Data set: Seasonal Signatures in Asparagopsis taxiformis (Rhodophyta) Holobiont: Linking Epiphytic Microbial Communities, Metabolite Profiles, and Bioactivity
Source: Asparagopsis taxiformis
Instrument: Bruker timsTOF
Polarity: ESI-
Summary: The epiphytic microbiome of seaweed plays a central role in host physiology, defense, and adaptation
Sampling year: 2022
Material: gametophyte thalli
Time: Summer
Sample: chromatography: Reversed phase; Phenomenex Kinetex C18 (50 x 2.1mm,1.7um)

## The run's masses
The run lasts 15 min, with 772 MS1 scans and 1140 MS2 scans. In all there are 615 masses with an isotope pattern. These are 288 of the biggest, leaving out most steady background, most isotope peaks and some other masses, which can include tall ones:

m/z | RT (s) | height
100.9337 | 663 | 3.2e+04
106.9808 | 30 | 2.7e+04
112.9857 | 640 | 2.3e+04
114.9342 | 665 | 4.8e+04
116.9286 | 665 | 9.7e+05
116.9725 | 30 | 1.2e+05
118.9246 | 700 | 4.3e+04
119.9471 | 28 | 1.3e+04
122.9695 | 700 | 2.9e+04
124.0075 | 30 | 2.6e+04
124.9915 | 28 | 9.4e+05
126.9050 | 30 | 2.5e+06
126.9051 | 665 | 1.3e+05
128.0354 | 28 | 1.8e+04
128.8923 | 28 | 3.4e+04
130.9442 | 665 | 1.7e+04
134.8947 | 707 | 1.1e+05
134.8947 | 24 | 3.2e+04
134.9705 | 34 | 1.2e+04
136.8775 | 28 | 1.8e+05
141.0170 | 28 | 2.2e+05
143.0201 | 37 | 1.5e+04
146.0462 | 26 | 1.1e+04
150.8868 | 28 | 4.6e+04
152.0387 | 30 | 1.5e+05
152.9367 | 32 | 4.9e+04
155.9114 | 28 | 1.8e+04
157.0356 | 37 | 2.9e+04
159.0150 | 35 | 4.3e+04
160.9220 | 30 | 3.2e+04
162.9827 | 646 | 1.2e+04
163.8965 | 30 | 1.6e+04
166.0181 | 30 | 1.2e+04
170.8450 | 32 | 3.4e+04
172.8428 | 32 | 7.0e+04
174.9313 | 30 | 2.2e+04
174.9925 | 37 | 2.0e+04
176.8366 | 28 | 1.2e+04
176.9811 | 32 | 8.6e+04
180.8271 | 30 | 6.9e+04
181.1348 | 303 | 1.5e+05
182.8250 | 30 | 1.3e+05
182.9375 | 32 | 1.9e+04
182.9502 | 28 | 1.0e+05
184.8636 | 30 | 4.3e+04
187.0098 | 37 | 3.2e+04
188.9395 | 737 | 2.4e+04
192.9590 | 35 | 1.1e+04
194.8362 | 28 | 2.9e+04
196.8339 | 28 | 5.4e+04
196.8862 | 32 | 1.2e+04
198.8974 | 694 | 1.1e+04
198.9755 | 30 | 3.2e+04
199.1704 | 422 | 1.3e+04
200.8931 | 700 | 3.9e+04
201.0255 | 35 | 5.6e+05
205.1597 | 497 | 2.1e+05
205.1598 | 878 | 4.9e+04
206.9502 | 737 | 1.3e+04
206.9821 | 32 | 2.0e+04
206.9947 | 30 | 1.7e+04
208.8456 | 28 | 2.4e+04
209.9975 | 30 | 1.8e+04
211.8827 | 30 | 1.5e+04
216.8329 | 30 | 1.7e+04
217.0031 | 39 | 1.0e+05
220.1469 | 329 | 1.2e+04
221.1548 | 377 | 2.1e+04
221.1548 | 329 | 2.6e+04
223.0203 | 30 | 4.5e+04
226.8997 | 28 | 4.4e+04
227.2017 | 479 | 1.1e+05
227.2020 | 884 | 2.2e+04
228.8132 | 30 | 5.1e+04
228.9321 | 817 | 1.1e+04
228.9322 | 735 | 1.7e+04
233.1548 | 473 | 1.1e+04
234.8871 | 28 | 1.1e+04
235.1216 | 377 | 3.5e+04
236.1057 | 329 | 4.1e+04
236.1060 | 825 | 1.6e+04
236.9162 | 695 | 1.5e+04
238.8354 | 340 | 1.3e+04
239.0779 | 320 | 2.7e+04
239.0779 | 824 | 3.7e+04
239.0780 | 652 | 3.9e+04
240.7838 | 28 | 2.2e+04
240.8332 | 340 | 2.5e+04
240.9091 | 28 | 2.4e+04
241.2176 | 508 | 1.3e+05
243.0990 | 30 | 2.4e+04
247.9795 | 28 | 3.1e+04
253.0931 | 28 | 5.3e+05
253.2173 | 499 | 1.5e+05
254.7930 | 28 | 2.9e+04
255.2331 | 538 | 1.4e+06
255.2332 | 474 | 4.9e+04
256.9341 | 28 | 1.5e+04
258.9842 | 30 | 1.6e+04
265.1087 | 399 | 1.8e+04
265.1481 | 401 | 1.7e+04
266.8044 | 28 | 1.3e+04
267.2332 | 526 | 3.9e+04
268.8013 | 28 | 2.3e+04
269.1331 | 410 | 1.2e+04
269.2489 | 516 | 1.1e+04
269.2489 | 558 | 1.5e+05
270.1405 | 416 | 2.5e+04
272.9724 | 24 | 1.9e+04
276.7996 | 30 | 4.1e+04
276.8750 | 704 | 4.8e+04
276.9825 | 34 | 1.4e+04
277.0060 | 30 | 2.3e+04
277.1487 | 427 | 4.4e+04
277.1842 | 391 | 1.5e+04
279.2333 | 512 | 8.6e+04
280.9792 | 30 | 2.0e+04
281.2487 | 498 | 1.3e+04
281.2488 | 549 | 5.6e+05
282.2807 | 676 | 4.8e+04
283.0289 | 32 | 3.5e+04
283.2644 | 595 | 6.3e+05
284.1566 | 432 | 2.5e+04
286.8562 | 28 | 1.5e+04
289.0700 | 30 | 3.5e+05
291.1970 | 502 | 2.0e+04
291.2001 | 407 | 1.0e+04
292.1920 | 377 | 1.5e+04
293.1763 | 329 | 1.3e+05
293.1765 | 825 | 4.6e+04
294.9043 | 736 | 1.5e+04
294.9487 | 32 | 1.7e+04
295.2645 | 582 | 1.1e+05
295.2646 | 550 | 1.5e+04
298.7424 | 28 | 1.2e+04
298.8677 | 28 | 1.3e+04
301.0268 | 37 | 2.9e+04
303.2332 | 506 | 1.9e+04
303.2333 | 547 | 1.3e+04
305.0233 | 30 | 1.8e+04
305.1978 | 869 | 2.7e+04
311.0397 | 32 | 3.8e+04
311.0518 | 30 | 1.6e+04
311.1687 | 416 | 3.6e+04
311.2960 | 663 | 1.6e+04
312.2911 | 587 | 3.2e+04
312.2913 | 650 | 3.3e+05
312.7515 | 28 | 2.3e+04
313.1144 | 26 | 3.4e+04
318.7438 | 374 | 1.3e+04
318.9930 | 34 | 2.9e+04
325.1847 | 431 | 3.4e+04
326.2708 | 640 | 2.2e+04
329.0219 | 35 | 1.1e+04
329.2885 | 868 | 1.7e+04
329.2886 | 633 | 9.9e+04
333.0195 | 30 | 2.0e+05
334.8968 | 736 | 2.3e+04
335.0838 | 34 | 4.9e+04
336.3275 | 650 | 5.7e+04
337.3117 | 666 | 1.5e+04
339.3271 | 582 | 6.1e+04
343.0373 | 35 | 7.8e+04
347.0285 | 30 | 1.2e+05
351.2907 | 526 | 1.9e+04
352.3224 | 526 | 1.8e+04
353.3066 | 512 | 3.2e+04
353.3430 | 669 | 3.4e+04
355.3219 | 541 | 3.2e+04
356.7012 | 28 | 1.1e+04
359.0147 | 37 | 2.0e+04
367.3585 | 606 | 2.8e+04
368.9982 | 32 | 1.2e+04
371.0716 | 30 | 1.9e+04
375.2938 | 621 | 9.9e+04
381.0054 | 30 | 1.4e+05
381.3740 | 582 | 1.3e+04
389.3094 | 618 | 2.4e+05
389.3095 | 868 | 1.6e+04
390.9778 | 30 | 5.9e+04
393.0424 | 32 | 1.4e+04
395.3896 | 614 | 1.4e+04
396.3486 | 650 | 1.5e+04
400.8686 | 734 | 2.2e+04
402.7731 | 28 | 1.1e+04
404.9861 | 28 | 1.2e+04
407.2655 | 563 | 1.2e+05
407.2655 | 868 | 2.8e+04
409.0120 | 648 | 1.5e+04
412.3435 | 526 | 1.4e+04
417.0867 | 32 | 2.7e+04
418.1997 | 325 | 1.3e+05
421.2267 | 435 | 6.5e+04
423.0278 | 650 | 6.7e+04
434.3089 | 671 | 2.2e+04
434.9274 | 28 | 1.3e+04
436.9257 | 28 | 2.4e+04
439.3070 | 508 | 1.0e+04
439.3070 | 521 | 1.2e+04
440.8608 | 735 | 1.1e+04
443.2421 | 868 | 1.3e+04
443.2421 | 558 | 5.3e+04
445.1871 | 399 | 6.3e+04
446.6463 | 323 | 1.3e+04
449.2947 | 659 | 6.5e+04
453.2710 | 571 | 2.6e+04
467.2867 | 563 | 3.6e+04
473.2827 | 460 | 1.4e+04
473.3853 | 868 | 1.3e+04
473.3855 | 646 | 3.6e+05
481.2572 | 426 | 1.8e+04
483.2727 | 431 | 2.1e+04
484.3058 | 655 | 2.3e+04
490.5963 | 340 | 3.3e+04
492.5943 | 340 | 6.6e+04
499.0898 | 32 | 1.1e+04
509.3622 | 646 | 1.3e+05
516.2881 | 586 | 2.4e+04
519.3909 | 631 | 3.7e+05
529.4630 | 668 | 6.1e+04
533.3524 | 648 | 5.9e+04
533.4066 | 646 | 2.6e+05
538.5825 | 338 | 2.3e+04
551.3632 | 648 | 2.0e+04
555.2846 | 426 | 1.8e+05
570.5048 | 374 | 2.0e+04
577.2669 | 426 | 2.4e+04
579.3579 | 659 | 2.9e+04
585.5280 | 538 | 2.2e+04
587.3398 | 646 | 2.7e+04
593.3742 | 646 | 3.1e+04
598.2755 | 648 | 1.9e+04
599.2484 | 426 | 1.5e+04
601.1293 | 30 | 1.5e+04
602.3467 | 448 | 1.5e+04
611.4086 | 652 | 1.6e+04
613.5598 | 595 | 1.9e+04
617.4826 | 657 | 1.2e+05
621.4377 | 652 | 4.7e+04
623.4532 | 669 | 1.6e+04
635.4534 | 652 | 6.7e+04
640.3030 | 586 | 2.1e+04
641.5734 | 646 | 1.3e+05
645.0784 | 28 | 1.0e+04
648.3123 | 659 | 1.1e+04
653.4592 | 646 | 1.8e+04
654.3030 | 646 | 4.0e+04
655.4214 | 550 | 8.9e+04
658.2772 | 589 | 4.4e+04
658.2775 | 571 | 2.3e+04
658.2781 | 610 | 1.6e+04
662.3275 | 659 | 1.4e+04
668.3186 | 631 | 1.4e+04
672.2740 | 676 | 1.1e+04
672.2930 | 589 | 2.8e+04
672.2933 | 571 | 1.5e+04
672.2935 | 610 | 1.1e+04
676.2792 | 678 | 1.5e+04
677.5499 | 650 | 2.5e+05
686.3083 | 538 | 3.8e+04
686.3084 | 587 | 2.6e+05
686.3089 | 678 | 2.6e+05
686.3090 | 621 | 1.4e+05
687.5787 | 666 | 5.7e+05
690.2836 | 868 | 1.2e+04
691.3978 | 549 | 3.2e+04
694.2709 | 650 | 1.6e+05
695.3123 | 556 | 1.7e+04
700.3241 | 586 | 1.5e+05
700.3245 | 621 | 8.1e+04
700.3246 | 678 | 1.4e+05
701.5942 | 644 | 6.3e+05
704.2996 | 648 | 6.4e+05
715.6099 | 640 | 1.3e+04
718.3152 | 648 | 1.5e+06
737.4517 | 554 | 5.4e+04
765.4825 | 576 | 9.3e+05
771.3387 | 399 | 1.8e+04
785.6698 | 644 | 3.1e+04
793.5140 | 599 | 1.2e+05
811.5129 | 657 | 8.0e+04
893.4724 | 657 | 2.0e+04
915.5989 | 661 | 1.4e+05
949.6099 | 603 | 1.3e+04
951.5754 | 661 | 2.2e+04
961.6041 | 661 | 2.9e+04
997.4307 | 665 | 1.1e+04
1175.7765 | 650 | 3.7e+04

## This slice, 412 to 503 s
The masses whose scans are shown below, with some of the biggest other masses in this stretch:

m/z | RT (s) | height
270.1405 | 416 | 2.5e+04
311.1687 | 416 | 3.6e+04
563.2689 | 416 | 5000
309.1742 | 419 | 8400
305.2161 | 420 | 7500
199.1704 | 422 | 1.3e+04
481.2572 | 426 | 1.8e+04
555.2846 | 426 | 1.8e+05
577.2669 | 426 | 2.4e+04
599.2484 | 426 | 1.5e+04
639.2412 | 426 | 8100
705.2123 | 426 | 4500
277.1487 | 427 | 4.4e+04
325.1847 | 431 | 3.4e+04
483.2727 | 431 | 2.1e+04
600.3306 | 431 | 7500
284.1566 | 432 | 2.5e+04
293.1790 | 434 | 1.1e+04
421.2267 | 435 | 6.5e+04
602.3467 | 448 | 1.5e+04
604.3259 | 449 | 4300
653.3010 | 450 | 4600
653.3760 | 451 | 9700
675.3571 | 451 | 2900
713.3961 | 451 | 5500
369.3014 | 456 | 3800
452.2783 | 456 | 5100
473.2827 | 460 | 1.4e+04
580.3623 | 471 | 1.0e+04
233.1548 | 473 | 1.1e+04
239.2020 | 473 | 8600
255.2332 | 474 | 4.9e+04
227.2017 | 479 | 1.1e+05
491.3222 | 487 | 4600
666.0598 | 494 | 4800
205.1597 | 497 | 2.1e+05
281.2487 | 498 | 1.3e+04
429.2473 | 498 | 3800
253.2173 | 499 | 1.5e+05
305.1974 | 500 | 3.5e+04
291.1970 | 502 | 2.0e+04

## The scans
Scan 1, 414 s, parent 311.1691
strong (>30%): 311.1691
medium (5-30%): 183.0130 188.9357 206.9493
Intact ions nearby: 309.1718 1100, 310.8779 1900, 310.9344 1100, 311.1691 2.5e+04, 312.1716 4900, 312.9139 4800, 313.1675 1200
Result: Likely formula C17H28O3S ([M-H]-, ion C17H27O3S-).

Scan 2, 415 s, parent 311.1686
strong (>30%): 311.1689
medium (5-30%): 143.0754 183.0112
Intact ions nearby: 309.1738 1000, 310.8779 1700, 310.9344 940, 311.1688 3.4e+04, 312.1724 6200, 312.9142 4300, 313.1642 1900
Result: Ion formula C17H27O3S-; adduct and structure open. A better scan would help confirm this.

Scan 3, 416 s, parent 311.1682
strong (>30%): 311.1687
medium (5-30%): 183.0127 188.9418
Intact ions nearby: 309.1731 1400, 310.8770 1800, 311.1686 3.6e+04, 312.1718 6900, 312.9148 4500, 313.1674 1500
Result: Likely formula C17H28O3S ([M-H]-, ion C17H27O3S-). Likely class: Benzene and substituted derivatives.
Annotated peaks:
  311.1687 = C17H27O3S- precursor
  183.0127 = C8H7O3S-
Chance of each structure for C17H28O3S [M-H]-:
  4-undecan-3-ylbenzenesulfonic acid, CCCCCCCCC(CC)c1ccc(S(=O)(=O)O)cc1: 0.14
  4-undecylbenzenesulfonic acid, CCCCCCCCCCCc1ccc(S(=O)(=O)O)cc1: 0.11
  C11-LAS, CCCCCCC(CCCC)c1ccc(S(=O)(=O)O)cc1: 0.06
  4-undecan-6-ylbenzenesulfonic acid, CCCCCC(CCCCC)c1ccc(S(=O)(=O)O)cc1: 0.04
  4-undecan-4-ylbenzenesulfonic acid, CCCCCCCC(CCC)c1ccc(S(=O)(=O)O)cc1 (in silico): 0.03
  something else: 0.62

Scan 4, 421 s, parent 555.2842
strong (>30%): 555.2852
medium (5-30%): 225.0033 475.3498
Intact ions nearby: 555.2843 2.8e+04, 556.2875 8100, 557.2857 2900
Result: Likely formula C25H48O11S ([M-H]-, ion C25H47O11S-). Likely class: Glycerolipids. A better scan would help confirm this.
Annotated peaks:
  555.2852 = C25H47O11S- precursor
  225.0033 = C9H5O7-

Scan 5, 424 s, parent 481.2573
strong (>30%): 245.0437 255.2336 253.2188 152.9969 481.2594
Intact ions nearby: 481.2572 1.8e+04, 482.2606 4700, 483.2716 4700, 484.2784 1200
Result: Likely the lipid LPG 16:1 (C22H43O9P, [M-H]-).
Annotated peaks:
  481.2594 = C22H42O9P- precursor
  255.2336 = C16H31O2-
  245.0437 = C6H14O8P-
  152.9969 = C3H6O5P-

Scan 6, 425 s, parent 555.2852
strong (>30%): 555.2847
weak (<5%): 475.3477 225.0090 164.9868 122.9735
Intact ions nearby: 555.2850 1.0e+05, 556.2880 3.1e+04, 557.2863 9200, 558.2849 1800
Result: Ion formula C25H47O11S-; adduct and structure open. A better scan would help confirm this.

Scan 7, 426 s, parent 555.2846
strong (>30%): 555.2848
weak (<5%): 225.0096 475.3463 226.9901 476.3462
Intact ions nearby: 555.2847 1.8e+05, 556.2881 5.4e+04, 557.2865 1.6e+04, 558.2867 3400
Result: Ion formula C25H47O11S-; adduct and structure open. A better scan would help confirm this.

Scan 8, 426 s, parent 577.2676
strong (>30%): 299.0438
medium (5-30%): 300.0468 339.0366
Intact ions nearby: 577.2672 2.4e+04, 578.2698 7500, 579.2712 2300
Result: Elutes with scan 4, and the two masses fit one molecule, C25H48O11S, as [M-H]- there and [M+Na-2H]- here. Tentatively the lipid SQMG 16:0 (C25H48O11S, [M+Na-2H]-). This ion alone may not settle the call.
Annotated peaks:
  339.0366 = C9H16NaO10S-
  299.0438 = C9H15O9S-

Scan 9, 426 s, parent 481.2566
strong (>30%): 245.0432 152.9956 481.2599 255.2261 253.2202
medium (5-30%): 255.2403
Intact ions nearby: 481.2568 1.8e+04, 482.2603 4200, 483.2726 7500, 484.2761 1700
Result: Likely the lipid LPG 16:1 (C22H43O9P, [M-H]-).
Annotated peaks:
  481.2599 = C22H42O9P- precursor
  245.0432 = C6H14O8P-
  152.9956 = C3H6O5P-

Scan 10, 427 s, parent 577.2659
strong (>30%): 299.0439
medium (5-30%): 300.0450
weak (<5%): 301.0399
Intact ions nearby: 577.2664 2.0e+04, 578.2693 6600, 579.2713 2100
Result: Appears at about the same time as scan 4, and together they fit one molecule, C25H48O11S, as [M-H]- there and [M+Na-2H]- here. Tentatively the lipid SQMG 16:0 (C25H48O11S, [M+Na-2H]-). This ion alone may not settle the call.
Annotated peaks:
  301.0399 = C12H13O7S-
  299.0439 = C9H15O9S-

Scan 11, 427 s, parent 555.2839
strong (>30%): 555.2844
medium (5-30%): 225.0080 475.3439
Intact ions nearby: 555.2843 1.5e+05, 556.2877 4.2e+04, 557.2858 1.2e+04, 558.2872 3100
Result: Elutes with scan 8, and the two masses fit one molecule, C25H48O11S, as [M+Na-2H]- there and [M-H]- here. So this ion is probably C25H47O11S-.
Annotated peaks:
  555.2844 = C25H47O11S- precursor
  225.0080 = C6H9O7S-

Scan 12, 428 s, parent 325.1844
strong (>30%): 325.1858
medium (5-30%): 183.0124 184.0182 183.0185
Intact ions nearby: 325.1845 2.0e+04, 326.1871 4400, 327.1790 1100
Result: Ion formula C18H29O3S-; adduct and structure open. A better scan would help confirm this.

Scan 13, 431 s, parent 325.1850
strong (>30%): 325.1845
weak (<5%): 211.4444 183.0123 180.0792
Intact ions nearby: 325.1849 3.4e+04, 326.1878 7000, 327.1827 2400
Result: Likely formula C18H30O3S ([M-H]-, ion C18H29O3S-). Likely class: Benzene and substituted derivatives. A better scan would help confirm this.
Annotated peaks:
  325.1845 = C18H29O3S- precursor
  183.0123 = C8H7O3S-
  180.0792 = C10H12O3-•
Chance of each structure for C18H30O3S [M-H]-:
  4-dodecan-3-ylbenzenesulfonic acid, CCCCCCCCCC(CC)c1ccc(S(=O)(=O)O)cc1: 0.17
  4-dodecan-2-ylbenzenesulfonic acid, CCCCCCCCCCC(C)c1ccc(S(=O)(=O)O)cc1: 0.07
  Dodecylbenzenesulfonic acid, CCCCCCCCCCCCc1ccc(S(=O)(=O)O)cc1: 0.05
  something else: 0.71

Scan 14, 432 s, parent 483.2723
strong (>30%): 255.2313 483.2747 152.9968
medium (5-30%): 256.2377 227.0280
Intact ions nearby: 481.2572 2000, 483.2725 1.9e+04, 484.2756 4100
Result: Ion formula C22H44O9P-; adduct and structure open. A better scan would help confirm this.

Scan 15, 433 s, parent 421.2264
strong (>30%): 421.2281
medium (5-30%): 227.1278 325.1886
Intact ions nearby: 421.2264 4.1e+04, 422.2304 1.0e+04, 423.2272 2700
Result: Best ion formula, uncertain: C20H37O7S-. A better scan would help confirm this.

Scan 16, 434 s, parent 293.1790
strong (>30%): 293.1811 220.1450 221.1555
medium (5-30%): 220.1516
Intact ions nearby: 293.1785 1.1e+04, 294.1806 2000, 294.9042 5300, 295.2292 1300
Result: Ion formula C14H29O4S-; adduct and structure open. A better scan would help confirm this.

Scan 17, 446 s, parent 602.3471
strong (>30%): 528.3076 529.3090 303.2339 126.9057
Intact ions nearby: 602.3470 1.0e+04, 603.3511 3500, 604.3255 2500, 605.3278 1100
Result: Tentatively the lipid LPC 20:4 (C28H50NO7P, [M+CH3COO]-).
Annotated peaks:
  528.3076 = C27H47NO7P-
  303.2339 = C20H31O2-

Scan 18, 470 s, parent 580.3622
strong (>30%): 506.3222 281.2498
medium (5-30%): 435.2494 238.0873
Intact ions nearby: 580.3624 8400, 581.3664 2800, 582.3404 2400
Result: Best ion formula, uncertain: C28H55NO9P-.

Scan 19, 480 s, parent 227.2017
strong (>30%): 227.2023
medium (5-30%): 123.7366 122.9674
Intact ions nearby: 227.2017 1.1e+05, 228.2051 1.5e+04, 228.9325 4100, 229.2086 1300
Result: Ion formula C14H27O2-; adduct and structure open. A better scan would help confirm this.

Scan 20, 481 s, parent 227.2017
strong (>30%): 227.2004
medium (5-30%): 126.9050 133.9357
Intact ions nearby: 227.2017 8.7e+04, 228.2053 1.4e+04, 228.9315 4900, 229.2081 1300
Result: Ion formula C14H27O2-; adduct and structure open. A better scan would help confirm this.

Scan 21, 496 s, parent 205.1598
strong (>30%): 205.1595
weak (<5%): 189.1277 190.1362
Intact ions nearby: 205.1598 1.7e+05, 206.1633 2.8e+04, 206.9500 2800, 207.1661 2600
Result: Tentatively 2,4-di-tert-Butylphenol, CC(C)(C)c1ccc(O)c(C(C)(C)C)c1 (C14H22O, [M-H]-). Likely class: Benzene and substituted derivatives.
Annotated peaks:
  205.1595 = C14H21O- precursor
  190.1362 = C13H18O-•
  189.1277 = C13H17O-
Chance of each structure for C14H22O [M-H]-:
  2,4-di-tert-Butylphenol, CC(C)(C)c1ccc(O)c(C(C)(C)C)c1: 0.54
  2,6-Di-tert-butylphenol, CC(C)(C)c1cccc(C(C)(C)C)c1O: 0.09
  2,5-Di-tert-butylphenol, CC(C)(C)c1ccc(C(C)(C)C)c(O)c1: 0.06
  something else: 0.31

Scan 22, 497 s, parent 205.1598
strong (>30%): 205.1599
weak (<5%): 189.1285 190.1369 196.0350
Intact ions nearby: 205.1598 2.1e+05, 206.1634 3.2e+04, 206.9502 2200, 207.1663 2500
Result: Likely formula C14H22O ([M-H]-, ion C14H21O-).
Annotated peaks:
  205.1599 = C14H21O- precursor
  190.1369 = C13H18O-•
  189.1285 = C13H17O-

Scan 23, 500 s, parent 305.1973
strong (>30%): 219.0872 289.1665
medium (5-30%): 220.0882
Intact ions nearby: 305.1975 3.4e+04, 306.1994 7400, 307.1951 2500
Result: Best ion formula, uncertain: C15H29O6-. A better scan would help confirm this.
Annotated peaks:
  289.1665 = C14H25O6-
  219.0872 = C9H15O6-

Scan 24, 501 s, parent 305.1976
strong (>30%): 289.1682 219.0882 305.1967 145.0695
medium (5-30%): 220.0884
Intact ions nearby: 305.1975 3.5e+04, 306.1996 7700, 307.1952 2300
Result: Best ion formula, uncertain: C15H29O6-. A better scan would help confirm this.

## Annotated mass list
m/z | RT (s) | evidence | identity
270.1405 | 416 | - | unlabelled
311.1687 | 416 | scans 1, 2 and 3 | probably C17H28O3S [M-H]-
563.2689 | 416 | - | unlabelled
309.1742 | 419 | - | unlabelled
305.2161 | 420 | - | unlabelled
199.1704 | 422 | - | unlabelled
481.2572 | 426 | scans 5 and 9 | likely LPG 16:1, C22H43O9P [M-H]-
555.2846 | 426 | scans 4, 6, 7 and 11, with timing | probably [M-H]- of the molecule that gives 577.2669 (tentatively SQMG 16:0)
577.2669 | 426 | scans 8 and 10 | tentatively SQMG 16:0, C25H48O11S [M+Na-2H]-
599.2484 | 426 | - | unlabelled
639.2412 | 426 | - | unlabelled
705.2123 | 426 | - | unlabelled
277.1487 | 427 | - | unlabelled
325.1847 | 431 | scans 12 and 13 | probably C18H30O3S [M-H]-
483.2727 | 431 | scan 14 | probably C22H44O9P-
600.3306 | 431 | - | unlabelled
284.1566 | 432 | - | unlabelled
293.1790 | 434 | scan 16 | probably C14H29O4S-
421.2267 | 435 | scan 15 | tentatively C20H37O7S-
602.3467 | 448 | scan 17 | tentatively LPC 20:4, C28H50NO7P [M+CH3COO]-
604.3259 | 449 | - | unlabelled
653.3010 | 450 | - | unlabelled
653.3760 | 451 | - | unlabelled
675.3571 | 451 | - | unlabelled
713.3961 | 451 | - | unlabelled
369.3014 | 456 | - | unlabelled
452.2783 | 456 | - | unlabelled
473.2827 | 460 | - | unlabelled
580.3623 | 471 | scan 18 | tentatively C28H55NO9P-
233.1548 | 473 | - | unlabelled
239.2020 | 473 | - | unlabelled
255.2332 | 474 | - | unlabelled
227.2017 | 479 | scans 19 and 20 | probably C14H27O2-
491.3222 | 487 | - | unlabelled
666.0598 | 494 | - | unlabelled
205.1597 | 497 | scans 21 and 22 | tentatively 2,4-di-tert-Butylphenol, C14H22O [M-H]-, usually a lab contaminant
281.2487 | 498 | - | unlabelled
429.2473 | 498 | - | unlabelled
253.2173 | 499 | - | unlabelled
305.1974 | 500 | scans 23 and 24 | tentatively C15H29O6-
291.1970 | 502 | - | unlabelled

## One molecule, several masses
- At 426 s, 2 masses probably come from one molecule, tentatively SQMG 16:0 (C25H48O11S): 577.2669 [M+Na-2H]- and 555.2846 [M-H]-.